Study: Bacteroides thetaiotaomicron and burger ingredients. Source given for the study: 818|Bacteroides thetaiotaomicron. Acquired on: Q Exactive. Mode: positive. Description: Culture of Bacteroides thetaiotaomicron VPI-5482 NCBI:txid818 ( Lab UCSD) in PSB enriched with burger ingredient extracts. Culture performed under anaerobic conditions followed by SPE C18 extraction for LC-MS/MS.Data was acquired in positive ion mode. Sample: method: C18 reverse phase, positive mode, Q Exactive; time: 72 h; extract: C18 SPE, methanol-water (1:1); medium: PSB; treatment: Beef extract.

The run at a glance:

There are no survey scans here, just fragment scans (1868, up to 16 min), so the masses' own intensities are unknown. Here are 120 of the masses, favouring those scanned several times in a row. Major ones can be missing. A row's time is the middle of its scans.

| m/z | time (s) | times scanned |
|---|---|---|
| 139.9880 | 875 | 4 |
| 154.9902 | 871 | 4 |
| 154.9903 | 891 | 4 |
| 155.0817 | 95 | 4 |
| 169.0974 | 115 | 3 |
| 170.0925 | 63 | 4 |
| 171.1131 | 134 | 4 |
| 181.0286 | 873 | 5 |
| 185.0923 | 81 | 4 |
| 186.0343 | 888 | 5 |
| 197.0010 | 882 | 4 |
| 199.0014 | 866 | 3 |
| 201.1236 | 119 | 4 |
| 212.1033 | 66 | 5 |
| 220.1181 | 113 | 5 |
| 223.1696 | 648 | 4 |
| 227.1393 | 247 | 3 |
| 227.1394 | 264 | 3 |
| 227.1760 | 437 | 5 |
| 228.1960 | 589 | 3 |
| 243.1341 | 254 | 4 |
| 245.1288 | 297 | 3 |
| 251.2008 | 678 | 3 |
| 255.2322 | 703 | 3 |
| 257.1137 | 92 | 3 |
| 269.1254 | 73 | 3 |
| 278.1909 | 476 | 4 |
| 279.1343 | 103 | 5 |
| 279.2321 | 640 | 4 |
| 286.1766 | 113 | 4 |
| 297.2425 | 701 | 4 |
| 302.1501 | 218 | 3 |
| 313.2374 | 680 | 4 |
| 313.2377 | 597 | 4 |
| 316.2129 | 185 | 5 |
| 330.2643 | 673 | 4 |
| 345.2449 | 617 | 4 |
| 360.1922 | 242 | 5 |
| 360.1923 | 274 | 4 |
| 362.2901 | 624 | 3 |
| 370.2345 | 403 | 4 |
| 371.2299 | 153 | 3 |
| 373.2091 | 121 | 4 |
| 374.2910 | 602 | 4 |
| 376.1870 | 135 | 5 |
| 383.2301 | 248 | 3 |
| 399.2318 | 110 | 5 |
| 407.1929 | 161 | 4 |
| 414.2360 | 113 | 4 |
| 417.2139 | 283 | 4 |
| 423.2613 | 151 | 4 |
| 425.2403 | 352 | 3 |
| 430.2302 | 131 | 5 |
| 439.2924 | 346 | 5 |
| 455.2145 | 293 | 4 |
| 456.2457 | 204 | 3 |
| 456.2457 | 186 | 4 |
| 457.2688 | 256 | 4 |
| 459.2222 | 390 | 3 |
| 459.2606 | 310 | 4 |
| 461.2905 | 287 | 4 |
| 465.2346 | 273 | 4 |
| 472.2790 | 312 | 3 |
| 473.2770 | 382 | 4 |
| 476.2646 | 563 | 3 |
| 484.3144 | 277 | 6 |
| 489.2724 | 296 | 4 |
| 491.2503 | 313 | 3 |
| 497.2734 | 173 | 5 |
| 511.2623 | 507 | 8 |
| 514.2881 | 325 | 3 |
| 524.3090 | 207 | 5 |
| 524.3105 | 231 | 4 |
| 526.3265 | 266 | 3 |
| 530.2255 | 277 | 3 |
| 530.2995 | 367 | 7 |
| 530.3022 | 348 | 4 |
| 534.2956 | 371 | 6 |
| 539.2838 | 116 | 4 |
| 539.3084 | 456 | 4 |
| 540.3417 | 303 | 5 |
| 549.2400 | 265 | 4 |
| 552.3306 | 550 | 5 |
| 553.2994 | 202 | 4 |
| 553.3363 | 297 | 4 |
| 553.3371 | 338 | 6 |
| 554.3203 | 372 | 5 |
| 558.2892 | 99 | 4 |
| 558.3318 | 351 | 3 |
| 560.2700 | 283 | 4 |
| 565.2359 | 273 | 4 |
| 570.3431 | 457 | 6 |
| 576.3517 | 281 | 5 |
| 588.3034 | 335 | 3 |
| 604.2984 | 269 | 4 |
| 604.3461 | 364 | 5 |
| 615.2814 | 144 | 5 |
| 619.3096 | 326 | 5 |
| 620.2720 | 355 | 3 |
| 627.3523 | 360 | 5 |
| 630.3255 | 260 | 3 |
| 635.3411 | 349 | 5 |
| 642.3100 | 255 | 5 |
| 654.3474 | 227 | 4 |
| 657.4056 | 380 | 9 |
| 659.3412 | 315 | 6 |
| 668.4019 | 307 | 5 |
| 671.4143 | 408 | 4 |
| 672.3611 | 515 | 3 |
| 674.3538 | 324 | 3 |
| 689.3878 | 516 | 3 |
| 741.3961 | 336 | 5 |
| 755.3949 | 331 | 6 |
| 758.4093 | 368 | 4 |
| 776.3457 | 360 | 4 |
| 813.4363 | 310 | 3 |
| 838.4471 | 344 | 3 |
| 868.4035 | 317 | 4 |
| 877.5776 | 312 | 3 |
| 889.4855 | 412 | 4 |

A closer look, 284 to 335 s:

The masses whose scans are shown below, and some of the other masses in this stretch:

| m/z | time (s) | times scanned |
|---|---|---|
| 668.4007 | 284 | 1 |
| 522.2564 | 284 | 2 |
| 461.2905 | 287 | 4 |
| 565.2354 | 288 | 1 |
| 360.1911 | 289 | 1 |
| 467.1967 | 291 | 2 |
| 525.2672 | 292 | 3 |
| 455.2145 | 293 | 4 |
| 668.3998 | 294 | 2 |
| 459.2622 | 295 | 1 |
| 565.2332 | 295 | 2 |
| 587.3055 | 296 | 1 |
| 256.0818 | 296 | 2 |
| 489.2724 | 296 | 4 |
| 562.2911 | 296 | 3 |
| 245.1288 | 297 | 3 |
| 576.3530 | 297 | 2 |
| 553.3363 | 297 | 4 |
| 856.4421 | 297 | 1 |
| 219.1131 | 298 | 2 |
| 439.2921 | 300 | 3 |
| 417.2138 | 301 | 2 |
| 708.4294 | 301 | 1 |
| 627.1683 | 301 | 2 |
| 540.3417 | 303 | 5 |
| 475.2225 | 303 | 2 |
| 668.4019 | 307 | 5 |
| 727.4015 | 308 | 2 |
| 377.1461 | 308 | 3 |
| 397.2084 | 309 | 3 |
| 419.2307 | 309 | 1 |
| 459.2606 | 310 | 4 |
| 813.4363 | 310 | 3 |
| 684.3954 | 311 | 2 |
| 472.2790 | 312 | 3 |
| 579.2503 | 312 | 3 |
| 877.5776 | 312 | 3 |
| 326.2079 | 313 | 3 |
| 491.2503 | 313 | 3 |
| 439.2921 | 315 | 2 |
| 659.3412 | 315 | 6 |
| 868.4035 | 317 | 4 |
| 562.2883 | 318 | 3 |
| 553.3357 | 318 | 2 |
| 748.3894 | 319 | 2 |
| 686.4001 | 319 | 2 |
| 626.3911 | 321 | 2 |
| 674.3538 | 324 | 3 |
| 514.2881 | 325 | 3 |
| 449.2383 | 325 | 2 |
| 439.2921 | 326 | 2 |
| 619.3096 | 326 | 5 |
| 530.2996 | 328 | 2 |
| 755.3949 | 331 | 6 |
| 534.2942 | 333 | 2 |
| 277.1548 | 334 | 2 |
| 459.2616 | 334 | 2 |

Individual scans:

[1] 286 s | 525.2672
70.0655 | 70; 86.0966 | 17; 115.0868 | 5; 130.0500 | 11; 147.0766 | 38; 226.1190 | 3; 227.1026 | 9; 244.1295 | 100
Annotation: The ion is C23H37N6O8+. Confidence 0.94.
Peak assignments: 244.1295 C10H18N3O4+; 227.1026 C10H15N2O4+; 147.0766 C5H11N2O3+; 130.0500 C5H8NO3+; 115.0868 C5H11N2O+; 86.0966 C5H12N+; 70.0655 C4H8N+

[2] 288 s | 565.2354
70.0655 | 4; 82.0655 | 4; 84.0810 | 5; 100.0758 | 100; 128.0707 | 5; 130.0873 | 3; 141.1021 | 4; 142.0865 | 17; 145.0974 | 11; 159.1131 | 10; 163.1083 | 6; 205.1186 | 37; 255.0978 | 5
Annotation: [M+H]+ of Aerobactin (C22H36N4O13); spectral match. CC(=O)N(O)CCCCC(NC(=O)CC(O)(CC(=O)NC(CCCCN(O)C(C)=O)C(=O)O)C(=O)O)C(=O)O.
Peak assignments: 255.0978 C11H15N2O5+; 205.1186 C8H17N2O4+ (*NC(CCCCN(O)C(C)=O)C(=O)O); 163.1083 C6H15N2O3+; 159.1131 C7H15N2O2+; 145.0974 C6H13N2O2+; 142.0865 C7H12NO2+; 141.1021 C7H13N2O+; 130.0873 C6H12NO2+ (*CCCCN(O)C(C)=O); 128.0707 C6H10NO2+; 100.0758 C5H10NO+; 84.0810 C5H10N+; 82.0655 C5H8N+

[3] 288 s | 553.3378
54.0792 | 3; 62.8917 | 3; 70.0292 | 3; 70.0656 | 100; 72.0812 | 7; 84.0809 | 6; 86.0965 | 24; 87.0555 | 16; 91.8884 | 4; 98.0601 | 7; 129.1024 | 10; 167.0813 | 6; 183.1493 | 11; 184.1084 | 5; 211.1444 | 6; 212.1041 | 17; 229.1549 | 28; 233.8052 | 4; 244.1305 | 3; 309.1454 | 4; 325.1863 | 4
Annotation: Ion C26H45N6O7+, likely [M+H]+ of C26H44N6O7; structure open. Confidence 0.96.
Peak assignments: 325.1863 C15H25N4O4+; 229.1549 C11H21N2O3+; 212.1041 C9H14N3O3+; 211.1444 C11H19N2O2+; 184.1084 C8H14N3O2+; 183.1493 C10H19N2O+; 167.0813 C8H11N2O2+; 129.1024 C6H13N2O+; 98.0601 C5H8NO+; 87.0555 C3H7N2O+; 86.0965 C5H12N+; 84.0809 C5H10N+; 72.0812 C4H10N+; 70.0656 C4H8N+

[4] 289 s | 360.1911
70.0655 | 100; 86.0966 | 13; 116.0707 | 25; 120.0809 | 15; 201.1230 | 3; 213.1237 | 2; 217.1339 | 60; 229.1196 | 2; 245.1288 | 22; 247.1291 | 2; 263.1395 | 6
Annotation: Ion C19H26N3O4+, likely [M+H]+ of C19H25N3O4; structure open. Confidence 0.98.
Possible structures for C19H25N3O4 [M+H]+ (probability): 0.52 Phe-Pro-Pro, NC(Cc1ccccc1)C(=O)N1CCCC1C(=O)N1CCCC1C(=O)O; 0.48 not listed
Peak assignments: 263.1395 C14H19N2O3+ (loss of C5H7NO); 245.1288 C14H17N2O2+ (loss of C5H9NO2); 217.1339 C13H17N2O+ (loss of C6H9NO3); 120.0809 C8H10N+; 116.0707 C5H10NO2+; 86.0966 C5H12N+; 70.0655 C4H8N+

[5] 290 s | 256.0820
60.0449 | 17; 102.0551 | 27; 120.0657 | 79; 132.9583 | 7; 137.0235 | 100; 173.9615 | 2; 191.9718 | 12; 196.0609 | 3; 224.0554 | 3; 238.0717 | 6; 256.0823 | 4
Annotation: C11H13NO6, seen as [M+H]+. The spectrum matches methyl 2-[(2,3-dihydroxybenzoyl)amino]-3-hydroxypropanoate, COC(=O)C(CO)N=C(O)c1cccc(O)c1O (MSI level 2).
Peak assignments: 256.0823 precursor; 238.0717 C11H12NO5+ (loss of H2O); 137.0235 C7H5O3+ (loss of C4H9NO3); 120.0657 C4H10NO3+ (loss of C7H4O3); 102.0551 C4H8NO2+ (loss of C7H6O4); 60.0449 C2H6NO+ (loss of C9H8O5)

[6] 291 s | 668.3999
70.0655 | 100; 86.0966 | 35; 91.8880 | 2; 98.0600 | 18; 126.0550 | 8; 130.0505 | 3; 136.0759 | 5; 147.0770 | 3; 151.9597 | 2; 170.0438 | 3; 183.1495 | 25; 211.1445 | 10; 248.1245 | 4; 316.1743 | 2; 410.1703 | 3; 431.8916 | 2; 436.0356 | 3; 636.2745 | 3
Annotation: Tentatively CCC(C)C(N)C(=O)N1CCCC1C(=O)N1CCCC1C(=O)NC(CC(C)C)C(=O)NC(C(=O)NC(CCC(N)=O)C(=O)O)C(C)O or a related isomer (C31H53N7O9, [M+H]+). Confidence 0.52.
Possible structures for C31H53N7O9 [M+H]+ (probability): 0.19 CCC(C)C(N)C(=O)N1CCCC1C(=O)N1CCCC1C(=O)NC(CC(C)C)C(=O)NC(C(=O)NC(CCC(N)=O)C(=O)O)C(C)O; 0.81 not listed
Peak assignments: 248.1245 C9H18N3O5+; 211.1445 C11H19N2O2+; 183.1495 C10H19N2O+; 136.0759 C8H10NO+; 126.0550 C6H8NO2+; 98.0600 C5H8NO+; 86.0966 C5H12N+; 70.0655 C4H8N+

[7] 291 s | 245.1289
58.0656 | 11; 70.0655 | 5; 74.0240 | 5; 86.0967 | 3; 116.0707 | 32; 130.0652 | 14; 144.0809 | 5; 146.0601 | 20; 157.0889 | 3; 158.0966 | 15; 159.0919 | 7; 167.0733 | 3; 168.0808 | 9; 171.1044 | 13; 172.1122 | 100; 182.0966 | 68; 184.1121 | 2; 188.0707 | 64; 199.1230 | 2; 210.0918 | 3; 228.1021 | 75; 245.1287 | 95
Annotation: The ion is C14H17N2O2+. Confidence 1.00.
Peak assignments: 245.1287 precursor; 228.1021 C14H14NO2+ (loss of NH3); 188.0707 C11H10NO2+ (loss of C3H7N); 182.0966 C13H12N+ (loss of CH5NO2); 172.1122 C12H14N+ (loss of C2H3NO2); 171.1044 C12H13N+•; 168.0808 C12H10N+ (loss of C2H7NO2); 159.0919 C10H11N2+ (loss of C4H6O2); 158.0966 C11H12N+ (loss of C3H5NO2); 146.0601 C9H8NO+ (loss of C5H9NO); 144.0809 C10H10N+ (loss of C4H7NO2); 130.0652 C9H8N+ (loss of C5H9NO2); 116.0707 C5H10NO2+ (loss of C9H7N); 74.0240 C2H4NO2+ (loss of C12H13N); 70.0655 C4H8N+ (loss of C10H9NO2); 58.0656 C3H8N+ (loss of C11H9NO2)

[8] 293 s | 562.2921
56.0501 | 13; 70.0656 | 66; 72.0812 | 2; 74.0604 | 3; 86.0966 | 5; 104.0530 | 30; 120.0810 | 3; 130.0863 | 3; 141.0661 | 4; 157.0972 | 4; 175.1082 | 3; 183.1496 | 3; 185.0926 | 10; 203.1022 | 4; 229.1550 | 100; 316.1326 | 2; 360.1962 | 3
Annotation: The ion is C24H44N5O8S+. Confidence 0.99.
Peak assignments: 229.1550 C11H21N2O3+; 185.0926 C8H13N2O3+; 141.0661 C6H9N2O2+; 104.0530 C4H10NS+; 86.0966 C5H12N+; 70.0656 C4H8N+; 56.0501 C3H6N+

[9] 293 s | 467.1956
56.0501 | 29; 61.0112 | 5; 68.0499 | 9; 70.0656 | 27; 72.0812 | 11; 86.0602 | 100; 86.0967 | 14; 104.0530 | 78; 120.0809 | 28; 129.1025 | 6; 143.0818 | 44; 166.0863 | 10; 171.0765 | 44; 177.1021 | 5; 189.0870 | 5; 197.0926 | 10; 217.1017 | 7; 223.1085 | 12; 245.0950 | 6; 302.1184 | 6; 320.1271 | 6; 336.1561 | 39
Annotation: Ion C21H31N4O6S+, likely [M+H]+ of C21H30N4O6S; structure open. Confidence 0.94.
Possible structures for C21H30N4O6S [M+H]+ (probability): 0.22 CSCCC(N)C(=O)N1CC(O)CC1C(=O)NCC(=O)NC(Cc1ccccc1)C(=O)O (in silico); 0.78 not listed
Peak assignments: 336.1561 C16H22N3O5+ (loss of C5H9NOS); 223.1085 C11H15N2O3+; 197.0926 C9H13N2O3+; 189.0870 C7H13N2O4+; 177.1021 C10H13N2O+; 171.0765 C7H11N2O3+; 166.0863 C9H12NO2+; 143.0818 C6H11N2O2+; 129.1025 C6H13N2O+; 120.0809 C8H10N+; 104.0530 C4H10NS+; 86.0967 C5H12N+; 86.0602 C4H8NO+; 72.0812 C4H10N+; 70.0656 C4H8N+; 68.0499 C4H6N+; 61.0112 C2H5S+; 56.0501 C3H6N+

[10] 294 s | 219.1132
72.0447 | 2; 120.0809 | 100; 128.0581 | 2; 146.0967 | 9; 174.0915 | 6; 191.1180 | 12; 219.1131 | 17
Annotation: The ion is C12H15N2O2+. Confidence 1.00. Class: Carboxylic acids and derivatives.
Possible structures for C12H14N2O2 [M+H]+ (probability): 0.46 Cyclo(L-Phe-Ala), CC1NC(=O)C(Cc2ccccc2)NC1=O; 0.54 not listed
Peak assignments: 219.1131 precursor; 191.1180 C11H15N2O+ (loss of CO); 174.0915 C11H12NO+ (loss of CH3NO); 146.0967 C10H12N+ (loss of C2H3NO2); 120.0809 C8H10N+ (loss of C4H5NO2)

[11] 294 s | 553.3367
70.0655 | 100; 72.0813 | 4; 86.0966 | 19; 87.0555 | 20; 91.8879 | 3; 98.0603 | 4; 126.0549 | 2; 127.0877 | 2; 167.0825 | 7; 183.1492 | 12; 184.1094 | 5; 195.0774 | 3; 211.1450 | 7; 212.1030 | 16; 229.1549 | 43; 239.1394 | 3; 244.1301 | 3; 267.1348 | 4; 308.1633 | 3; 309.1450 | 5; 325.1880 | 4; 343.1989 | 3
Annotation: Ion C26H45N6O7+, likely [M+H]+ of C26H44N6O7; structure open. Confidence 0.99.
Peak assignments: 325.1880 C15H25N4O4+; 309.1450 C15H21N2O5+; 229.1549 C11H21N2O3+; 212.1030 C9H14N3O3+; 211.1450 C11H19N2O2+; 183.1492 C10H19N2O+; 167.0825 C8H11N2O2+; 87.0555 C3H7N2O+; 86.0966 C5H12N+; 72.0813 C4H10N+; 70.0655 C4H8N+

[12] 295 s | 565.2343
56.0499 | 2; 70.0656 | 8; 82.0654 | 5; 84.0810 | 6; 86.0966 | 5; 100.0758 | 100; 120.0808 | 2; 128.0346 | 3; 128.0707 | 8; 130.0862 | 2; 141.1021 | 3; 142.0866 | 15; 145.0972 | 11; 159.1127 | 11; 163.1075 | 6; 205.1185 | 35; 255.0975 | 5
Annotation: Formula C22H36N4O13, ion [M+H]+. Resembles Aerobactin (O=C(O)C(O)(CC(=O)NC(CCCCN(O)C(C)=O)C(=O)O)CC(=O)NC(CCCCN(O)C(C)=O)C(=O)O) but not peak for peak; possibly an isomer.
Peak assignments: 255.0975 C11H15N2O5+; 205.1185 C8H17N2O4+; 163.1075 C6H15N2O3+; 159.1127 C7H15N2O2+; 145.0972 C6H13N2O2+; 142.0866 C7H12NO2+; 141.1021 C7H13N2O+; 130.0862 C6H12NO2+; 128.0707 C6H10NO2+; 128.0346 C5H6NO3+; 100.0758 C5H10NO+; 84.0810 C5H10N+; 82.0654 C5H8N+

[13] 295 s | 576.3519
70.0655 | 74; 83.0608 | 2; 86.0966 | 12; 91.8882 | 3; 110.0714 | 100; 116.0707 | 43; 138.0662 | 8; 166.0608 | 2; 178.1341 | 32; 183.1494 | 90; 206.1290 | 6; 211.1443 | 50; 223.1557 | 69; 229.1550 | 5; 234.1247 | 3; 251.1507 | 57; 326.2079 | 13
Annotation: Ion C28H46N7O6+, likely [M+H]+ of C28H45N7O6; structure open. Confidence 1.00.
Peak assignments: 251.1507 C12H19N4O2+; 229.1550 C11H21N2O3+; 223.1557 C11H19N4O+; 211.1443 C11H19N2O2+; 206.1290 C11H16N3O+; 183.1494 C10H19N2O+; 178.1341 C10H16N3+; 138.0662 C6H8N3O+; 116.0707 C5H10NO2+; 110.0714 C5H8N3+; 86.0966 C5H12N+; 70.0655 C4H8N+

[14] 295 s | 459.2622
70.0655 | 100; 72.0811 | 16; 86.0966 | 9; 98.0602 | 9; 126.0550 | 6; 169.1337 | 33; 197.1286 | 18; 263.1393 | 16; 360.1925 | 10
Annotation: Ion C24H35N4O5+, likely [M+H]+ of C24H34N4O5; structure open. Confidence 0.97.
Possible structures for C24H34N4O5 [M+H]+ (probability): 0.21 CC(C)C(N)C(=O)N1CCCC1C(=O)N1CCCC1C(=O)NC(Cc1ccccc1)C(=O)O (in silico); 0.79 not listed
Peak assignments: 360.1925 C19H26N3O4+ (loss of C5H9NO); 263.1393 C14H19N2O3+ (loss of C10H16N2O2); 197.1286 C10H17N2O2+; 169.1337 C9H17N2O+; 126.0550 C6H8NO2+; 98.0602 C5H8NO+; 86.0966 C5H12N+; 72.0811 C4H10N+; 70.0655 C4H8N+

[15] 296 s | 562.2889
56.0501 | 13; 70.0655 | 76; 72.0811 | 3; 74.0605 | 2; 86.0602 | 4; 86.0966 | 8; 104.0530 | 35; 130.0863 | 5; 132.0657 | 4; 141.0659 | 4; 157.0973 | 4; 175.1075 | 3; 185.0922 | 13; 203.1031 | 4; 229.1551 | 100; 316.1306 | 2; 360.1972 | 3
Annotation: Ion C24H44N5O8S+, likely [M+H]+ of C24H43N5O8S; structure open. Confidence 0.95.
Possible structures for C24H43N5O8S [M+H]+ (probability): 0.07 CSCCC(NC(=O)C(NC(=O)C(N)C(C)O)C(C)O)C(=O)N1CCCC1C(=O)NC(CC(C)C)C(=O)O (in silico); 0.05 CCC(C)C(NC(=O)C1CCCN1C(=O)C(CCSC)NC(=O)C(NC(=O)C(N)C(C)O)C(C)O)C(=O)O (in silico); 0.88 not listed
Peak assignments: 229.1551 C11H21N2O3+; 203.1031 C8H15N2O4+; 185.0922 C8H13N2O3+; 141.0659 C6H9N2O2+; 130.0863 C6H12NO2+; 104.0530 C4H10NS+; 86.0966 C5H12N+; 70.0655 C4H8N+; 56.0501 C3H6N+

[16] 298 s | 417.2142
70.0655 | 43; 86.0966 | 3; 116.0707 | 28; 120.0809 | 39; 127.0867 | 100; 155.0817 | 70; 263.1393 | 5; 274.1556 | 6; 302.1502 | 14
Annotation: Ion C21H29N4O5+, likely [M+H]+ of C21H28N4O5; structure open. Confidence 1.00.
Possible structures for C21H28N4O5 [M+H]+ (probability): 0.21 NCC(=O)N1CCCC1C(=O)NC(Cc1ccccc1)C(=O)N1CCCC1C(=O)O (in silico); 0.79 not listed
Peak assignments: 302.1502 C16H20N3O3+ (loss of C5H9NO2); 274.1556 C15H20N3O2+ (loss of C6H9NO3); 263.1393 C14H19N2O3+ (loss of C7H10N2O2); 155.0817 C7H11N2O2+; 127.0867 C6H11N2O+; 120.0809 C8H10N+; 116.0707 C5H10NO2+; 70.0655 C4H8N+

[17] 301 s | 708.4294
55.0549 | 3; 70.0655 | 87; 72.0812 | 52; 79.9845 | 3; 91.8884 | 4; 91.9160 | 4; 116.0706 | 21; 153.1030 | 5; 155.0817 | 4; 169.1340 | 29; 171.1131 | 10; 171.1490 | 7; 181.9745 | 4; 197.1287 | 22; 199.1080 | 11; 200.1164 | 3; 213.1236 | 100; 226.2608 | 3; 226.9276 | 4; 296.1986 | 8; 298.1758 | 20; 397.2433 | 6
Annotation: Tentatively CC(C)C(NC(=O)C(NC(=O)C1CCCN1C(=O)C(N)C(C)O)C(C)C)C(=O)NC(C(=O)N1CCCC1C(=O)N1CCCC1C(=O)O)C(C)C or a related isomer (C34H57N7O9, [M+H]+). Confidence 0.52. Class: Polypeptides.
Peak assignments: 397.2433 C18H37O9+; 298.1758 C14H24N3O4+; 213.1236 C10H17N2O3+; 199.1080 C9H15N2O3+; 197.1287 C10H17N2O2+; 171.1490 C9H19N2O+; 171.1131 C8H15N2O2+; 169.1340 C9H17N2O+; 155.0817 C7H11N2O2+; 153.1030 C8H13N2O+; 116.0706 C5H10NO2+; 72.0812 C4H10N+; 70.0655 C4H8N+

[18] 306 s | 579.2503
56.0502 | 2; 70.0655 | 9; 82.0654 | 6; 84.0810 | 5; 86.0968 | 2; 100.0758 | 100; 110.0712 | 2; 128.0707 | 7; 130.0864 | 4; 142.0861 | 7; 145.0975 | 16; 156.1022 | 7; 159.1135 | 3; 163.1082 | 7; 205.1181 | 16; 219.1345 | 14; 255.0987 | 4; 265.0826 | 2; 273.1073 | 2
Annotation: The ion is C23H39N4O13+. Confidence 0.99.
Peak assignments: 255.0987 C11H15N2O5+; 219.1345 C9H19N2O4+; 205.1181 C8H17N2O4+; 163.1082 C6H15N2O3+; 156.1022 C8H14NO2+; 145.0975 C6H13N2O2+; 142.0861 C7H12NO2+; 128.0707 C6H10NO2+; 100.0758 C5H10NO+; 84.0810 C5H10N+; 82.0654 C5H8N+; 70.0655 C4H8N+

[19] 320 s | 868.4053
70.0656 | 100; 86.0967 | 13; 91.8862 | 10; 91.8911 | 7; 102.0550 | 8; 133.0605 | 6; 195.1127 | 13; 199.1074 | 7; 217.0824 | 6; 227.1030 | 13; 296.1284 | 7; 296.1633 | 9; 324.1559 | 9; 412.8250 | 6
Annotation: Ion formula probably C37H58N9O15+. A better scan would help confirm this. Confidence 0.89.
Peak assignments: 296.1284 C18H18NO3+; 227.1030 C10H15N2O4+; 217.0824 C8H13N2O5+; 199.1074 C9H15N2O3+; 195.1127 C10H15N2O2+; 133.0605 C4H9N2O3+; 102.0550 C4H8NO2+; 86.0967 C5H12N+; 70.0656 C4H8N+

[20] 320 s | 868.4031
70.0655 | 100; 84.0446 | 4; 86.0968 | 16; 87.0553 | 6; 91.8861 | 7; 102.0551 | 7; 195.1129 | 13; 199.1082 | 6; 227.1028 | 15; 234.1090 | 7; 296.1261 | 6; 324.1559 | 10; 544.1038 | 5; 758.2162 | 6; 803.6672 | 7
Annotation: Ion C37H58N9O15+, likely [M+H]+ of C37H57N9O15; structure open. A better scan would help confirm this. Confidence 0.74.
Peak assignments: 296.1261 C14H14N7O+; 234.1090 C8H16N3O5+; 227.1028 C10H15N2O4+; 199.1082 C9H15N2O3+; 195.1129 C10H15N2O2+; 102.0551 C4H8NO2+; 87.0553 C3H7N2O+; 86.0968 C5H12N+; 84.0446 C4H6NO+; 70.0655 C4H8N+

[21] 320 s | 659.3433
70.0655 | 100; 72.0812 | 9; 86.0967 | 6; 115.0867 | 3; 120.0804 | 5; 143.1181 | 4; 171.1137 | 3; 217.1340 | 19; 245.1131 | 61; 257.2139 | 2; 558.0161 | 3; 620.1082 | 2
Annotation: Likely CC(NC(=O)C(N)C(C)C)C(=O)N1CCCC1C(=O)NC(Cc1ccccc1)C(=O)N1CCCC1C(=O)NC(CCC(=O)O)C(=O)O or a close isomer (C32H46N6O9, [M+H]+). Confidence 0.73.
Peak assignments: 245.1131 C10H17N2O5+; 217.1340 C13H17N2O+; 143.1181 C7H15N2O+; 120.0804 C8H10N+; 86.0967 C5H12N+; 72.0812 C4H10N+; 70.0655 C4H8N+

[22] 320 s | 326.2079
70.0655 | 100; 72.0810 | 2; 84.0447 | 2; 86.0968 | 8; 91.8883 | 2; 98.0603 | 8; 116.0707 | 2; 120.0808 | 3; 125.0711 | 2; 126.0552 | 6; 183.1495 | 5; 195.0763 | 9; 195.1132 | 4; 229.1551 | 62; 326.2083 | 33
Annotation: Level 3: related to the [M+H]+ ion of diprotin A, CCC(C)C(N)C(=O)N1CCCC1C(=O)NC(C(=O)O)C(C)CC, with -CH4 (-16.0313 Da). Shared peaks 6, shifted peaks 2. That gives C16H27N3O4 ([M+H]+). The link is tentative.
Peak assignments: 326.2083 precursor; 229.1551 C11H21N2O3+ (loss of C5H7NO); 195.1132 C10H15N2O2+ (loss of C6H13NO2); 183.1495 C10H19N2O+ (loss of C6H9NO3); 126.0552 C6H8NO2+; 116.0707 C5H10NO2+; 98.0603 C5H8NO+; 86.0968 C5H12N+; 70.0655 C4H8N+

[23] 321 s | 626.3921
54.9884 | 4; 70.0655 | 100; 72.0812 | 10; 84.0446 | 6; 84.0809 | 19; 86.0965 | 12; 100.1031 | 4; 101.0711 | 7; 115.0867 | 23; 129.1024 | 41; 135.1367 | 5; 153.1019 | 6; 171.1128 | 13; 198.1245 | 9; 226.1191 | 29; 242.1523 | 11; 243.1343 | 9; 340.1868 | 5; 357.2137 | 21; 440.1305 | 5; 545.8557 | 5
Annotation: Low-mass fragments fit 171.1128 C8H15N2O2+, 129.1024 C6H13N2O+, 115.0867 C5H11N2O+, 101.0711 C4H9N2O+, 86.0965 C5H12N+, 84.0809 C5H10N+, 84.0446 C4H6NO+, 72.0812 C4H10N+, 70.0655 C4H8N+. No formula scored well. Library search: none.

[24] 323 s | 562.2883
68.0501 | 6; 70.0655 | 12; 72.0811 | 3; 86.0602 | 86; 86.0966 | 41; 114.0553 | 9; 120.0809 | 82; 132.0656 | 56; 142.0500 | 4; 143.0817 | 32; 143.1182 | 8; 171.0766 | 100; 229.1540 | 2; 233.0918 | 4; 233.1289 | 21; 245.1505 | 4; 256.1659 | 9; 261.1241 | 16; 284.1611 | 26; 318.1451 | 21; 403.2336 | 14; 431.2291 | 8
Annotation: Ion C27H40N5O8+, likely [M+H]+ of C27H39N5O8; structure open. Confidence 0.97. Class: Carboxylic acids and derivatives.
Peak assignments: 431.2291 C22H31N4O5+ (loss of C5H9NO3); 318.1451 C16H20N3O4+; 284.1611 C13H22N3O4+; 261.1241 C14H17N2O3+; 256.1659 C12H22N3O3+; 245.1505 C11H21N2O4+; 233.1289 C13H17N2O2+; 233.0918 C12H13N2O3+; 171.0766 C7H11N2O3+; 143.1182 C7H15N2O+; 143.0817 C6H11N2O2+; 132.0656 C5H10NO3+; 120.0809 C8H10N+; 114.0553 C5H8NO2+; 86.0966 C5H12N+; 86.0602 C4H8NO+; 70.0655 C4H8N+; 68.0501 C4H6N+

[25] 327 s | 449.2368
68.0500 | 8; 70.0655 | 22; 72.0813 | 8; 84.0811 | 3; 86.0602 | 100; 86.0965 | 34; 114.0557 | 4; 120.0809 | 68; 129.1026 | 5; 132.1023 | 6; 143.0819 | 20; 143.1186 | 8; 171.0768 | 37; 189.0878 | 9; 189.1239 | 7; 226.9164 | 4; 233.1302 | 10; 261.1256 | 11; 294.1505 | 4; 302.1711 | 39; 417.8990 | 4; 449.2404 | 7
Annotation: Low-mass fragments fit 171.0768 C7H11N2O3+, 143.1186 C7H15N2O+, 143.0819 C6H11N2O2+, 132.1023 C6H14NO2+, 129.1026 C6H13N2O+, 120.0809 C8H10N+, 86.0965 C5H12N+, 86.0602 C4H8NO+, 72.0813 C4H10N+, 70.0655 C4H8N+, 68.0500 C4H6N+. No formula scored well. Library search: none.

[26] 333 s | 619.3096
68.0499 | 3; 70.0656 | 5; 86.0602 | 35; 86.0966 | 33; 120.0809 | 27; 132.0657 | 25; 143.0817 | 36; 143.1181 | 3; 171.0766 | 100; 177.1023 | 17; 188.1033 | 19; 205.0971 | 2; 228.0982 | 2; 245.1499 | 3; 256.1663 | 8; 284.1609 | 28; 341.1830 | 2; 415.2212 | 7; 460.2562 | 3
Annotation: Ion C29H43N6O9+, likely [M+H]+ of C29H42N6O9; structure open. Confidence 0.99.
Possible structures for C29H42N6O9 [M+H]+ (probability): 0.12 CC(C)CC(NC(=O)CNC(=O)C1CC(O)CN1C(=O)C(Cc1ccccc1)NC(=O)CN)C(=O)N1CC(O)CC1C(=O)O (in silico); 0.03 CCC(C)C(NC(=O)CNC(=O)C1CC(O)CN1C(=O)C(Cc1ccccc1)NC(=O)CN)C(=O)N1CC(O)CC1C(=O)O (in silico); 0.85 not listed
Peak assignments: 284.1609 C13H22N3O4+; 256.1663 C12H22N3O3+; 188.1033 C7H14N3O3+; 177.1023 C10H13N2O+; 171.0766 C7H11N2O3+; 143.0817 C6H11N2O2+; 132.0657 C5H10NO3+; 120.0809 C8H10N+; 86.0966 C5H12N+; 86.0602 C4H8NO+; 70.0656 C4H8N+

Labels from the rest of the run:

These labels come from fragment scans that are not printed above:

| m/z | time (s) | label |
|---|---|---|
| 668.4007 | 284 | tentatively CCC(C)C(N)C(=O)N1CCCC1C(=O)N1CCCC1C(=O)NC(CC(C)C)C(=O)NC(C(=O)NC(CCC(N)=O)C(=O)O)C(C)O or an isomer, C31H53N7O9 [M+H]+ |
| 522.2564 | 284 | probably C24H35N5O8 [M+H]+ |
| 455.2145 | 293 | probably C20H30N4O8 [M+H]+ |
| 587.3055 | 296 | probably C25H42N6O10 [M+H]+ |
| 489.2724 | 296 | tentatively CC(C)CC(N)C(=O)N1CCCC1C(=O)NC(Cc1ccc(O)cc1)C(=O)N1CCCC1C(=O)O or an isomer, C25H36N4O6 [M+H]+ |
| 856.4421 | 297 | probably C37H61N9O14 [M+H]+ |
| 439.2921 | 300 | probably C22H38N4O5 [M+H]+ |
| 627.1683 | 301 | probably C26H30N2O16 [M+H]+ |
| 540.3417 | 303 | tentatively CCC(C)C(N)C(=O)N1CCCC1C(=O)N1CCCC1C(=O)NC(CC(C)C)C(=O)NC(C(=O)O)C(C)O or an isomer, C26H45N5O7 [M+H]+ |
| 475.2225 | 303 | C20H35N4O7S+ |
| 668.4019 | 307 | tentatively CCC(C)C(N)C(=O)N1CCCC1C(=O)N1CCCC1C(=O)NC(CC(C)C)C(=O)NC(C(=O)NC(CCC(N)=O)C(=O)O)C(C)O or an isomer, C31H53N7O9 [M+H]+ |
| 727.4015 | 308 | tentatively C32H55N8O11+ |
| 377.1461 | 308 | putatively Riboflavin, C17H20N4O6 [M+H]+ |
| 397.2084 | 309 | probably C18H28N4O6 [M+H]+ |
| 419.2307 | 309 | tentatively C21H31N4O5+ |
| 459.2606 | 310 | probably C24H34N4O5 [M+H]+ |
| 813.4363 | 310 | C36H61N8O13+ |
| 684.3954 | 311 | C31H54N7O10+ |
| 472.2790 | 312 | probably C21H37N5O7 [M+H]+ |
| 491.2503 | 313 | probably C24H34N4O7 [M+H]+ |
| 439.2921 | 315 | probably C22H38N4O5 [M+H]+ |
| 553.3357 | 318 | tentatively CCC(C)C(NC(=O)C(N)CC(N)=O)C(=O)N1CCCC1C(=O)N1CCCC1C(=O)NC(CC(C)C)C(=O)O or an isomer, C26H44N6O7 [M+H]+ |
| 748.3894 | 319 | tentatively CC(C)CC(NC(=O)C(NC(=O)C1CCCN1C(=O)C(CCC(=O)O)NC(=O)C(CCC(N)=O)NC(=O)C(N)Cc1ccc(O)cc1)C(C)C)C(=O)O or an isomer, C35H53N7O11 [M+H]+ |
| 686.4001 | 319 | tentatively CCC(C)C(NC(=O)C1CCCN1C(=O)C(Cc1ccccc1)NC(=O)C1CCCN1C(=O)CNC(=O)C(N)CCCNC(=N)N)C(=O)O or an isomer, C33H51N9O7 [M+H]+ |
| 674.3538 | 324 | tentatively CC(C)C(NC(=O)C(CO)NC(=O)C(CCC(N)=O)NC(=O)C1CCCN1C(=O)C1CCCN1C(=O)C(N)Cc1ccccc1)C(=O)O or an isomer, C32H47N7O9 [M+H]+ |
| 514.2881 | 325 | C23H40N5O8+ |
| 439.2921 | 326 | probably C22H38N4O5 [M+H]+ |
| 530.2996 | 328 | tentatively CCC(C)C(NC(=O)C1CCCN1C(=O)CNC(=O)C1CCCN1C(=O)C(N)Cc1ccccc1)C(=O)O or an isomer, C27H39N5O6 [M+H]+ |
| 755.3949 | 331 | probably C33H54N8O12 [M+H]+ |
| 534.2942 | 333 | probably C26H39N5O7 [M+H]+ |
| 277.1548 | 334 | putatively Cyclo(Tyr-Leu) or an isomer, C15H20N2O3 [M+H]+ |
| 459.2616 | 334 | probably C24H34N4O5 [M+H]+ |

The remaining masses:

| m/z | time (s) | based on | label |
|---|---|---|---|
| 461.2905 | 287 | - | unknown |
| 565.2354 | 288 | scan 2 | putatively Aerobactin, C22H36N4O13 [M+H]+ |
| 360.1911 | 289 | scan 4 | probably C19H25N3O4 [M+H]+ |
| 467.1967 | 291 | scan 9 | probably C21H30N4O6S [M+H]+ |
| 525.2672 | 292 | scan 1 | C23H37N6O8+ |
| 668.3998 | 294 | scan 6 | tentatively CCC(C)C(N)C(=O)N1CCCC1C(=O)N1CCCC1C(=O)NC(CC(C)C)C(=O)NC(C(=O)NC(CCC(N)=O)C(=O)O)C(C)O or an isomer, C31H53N7O9 [M+H]+ |
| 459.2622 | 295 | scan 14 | probably C24H34N4O5 [M+H]+ |
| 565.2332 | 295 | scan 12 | tentatively Aerobactin or an isomer, C22H36N4O13 [M+H]+ |
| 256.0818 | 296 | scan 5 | putatively methyl 2-[(2,3-dihydroxybenzoyl)amino]-3-hydroxypropanoate, C11H13NO6 [M+H]+ |
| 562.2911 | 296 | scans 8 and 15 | probably C24H43N5O8S [M+H]+ |
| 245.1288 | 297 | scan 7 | C14H17N2O2+ |
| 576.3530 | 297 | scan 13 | probably C28H45N7O6 [M+H]+ |
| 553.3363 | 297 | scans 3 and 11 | probably C26H44N6O7 [M+H]+ |
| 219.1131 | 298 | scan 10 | C12H15N2O2+ |
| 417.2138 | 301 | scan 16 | probably C21H28N4O5 [M+H]+ |
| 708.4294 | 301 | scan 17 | tentatively CC(C)C(NC(=O)C(NC(=O)C1CCCN1C(=O)C(N)C(C)O)C(C)C)C(=O)NC(C(=O)N1CCCC1C(=O)N1CCCC1C(=O)O)C(C)C or an isomer, C34H57N7O9 [M+H]+ |
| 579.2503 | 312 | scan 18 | C23H39N4O13+ |
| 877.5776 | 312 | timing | probably [2M+H]+ of the molecule that gives 439.2921 (C22H38N4O5) |
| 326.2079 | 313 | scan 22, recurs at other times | probably C16H27N3O4 [M+H]+ (perhaps background, or a peak's tail) |
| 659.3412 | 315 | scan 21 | likely CC(NC(=O)C(N)C(C)C)C(=O)N1CCCC1C(=O)NC(Cc1ccccc1)C(=O)N1CCCC1C(=O)NC(CCC(=O)O)C(=O)O or an isomer, C32H46N6O9 [M+H]+ |
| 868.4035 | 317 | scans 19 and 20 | probably C37H57N9O15 [M+H]+ |
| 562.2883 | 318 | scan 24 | probably C27H39N5O8 [M+H]+ |
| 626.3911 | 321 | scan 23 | unknown |
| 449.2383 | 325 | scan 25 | unknown |
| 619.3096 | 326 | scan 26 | probably C29H42N6O9 [M+H]+ |

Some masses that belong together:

- At 315 s, 2 masses probably come from one molecule, C22H38N4O5: 439.2921 [M+H]+ and 877.5776 [2M+H]+.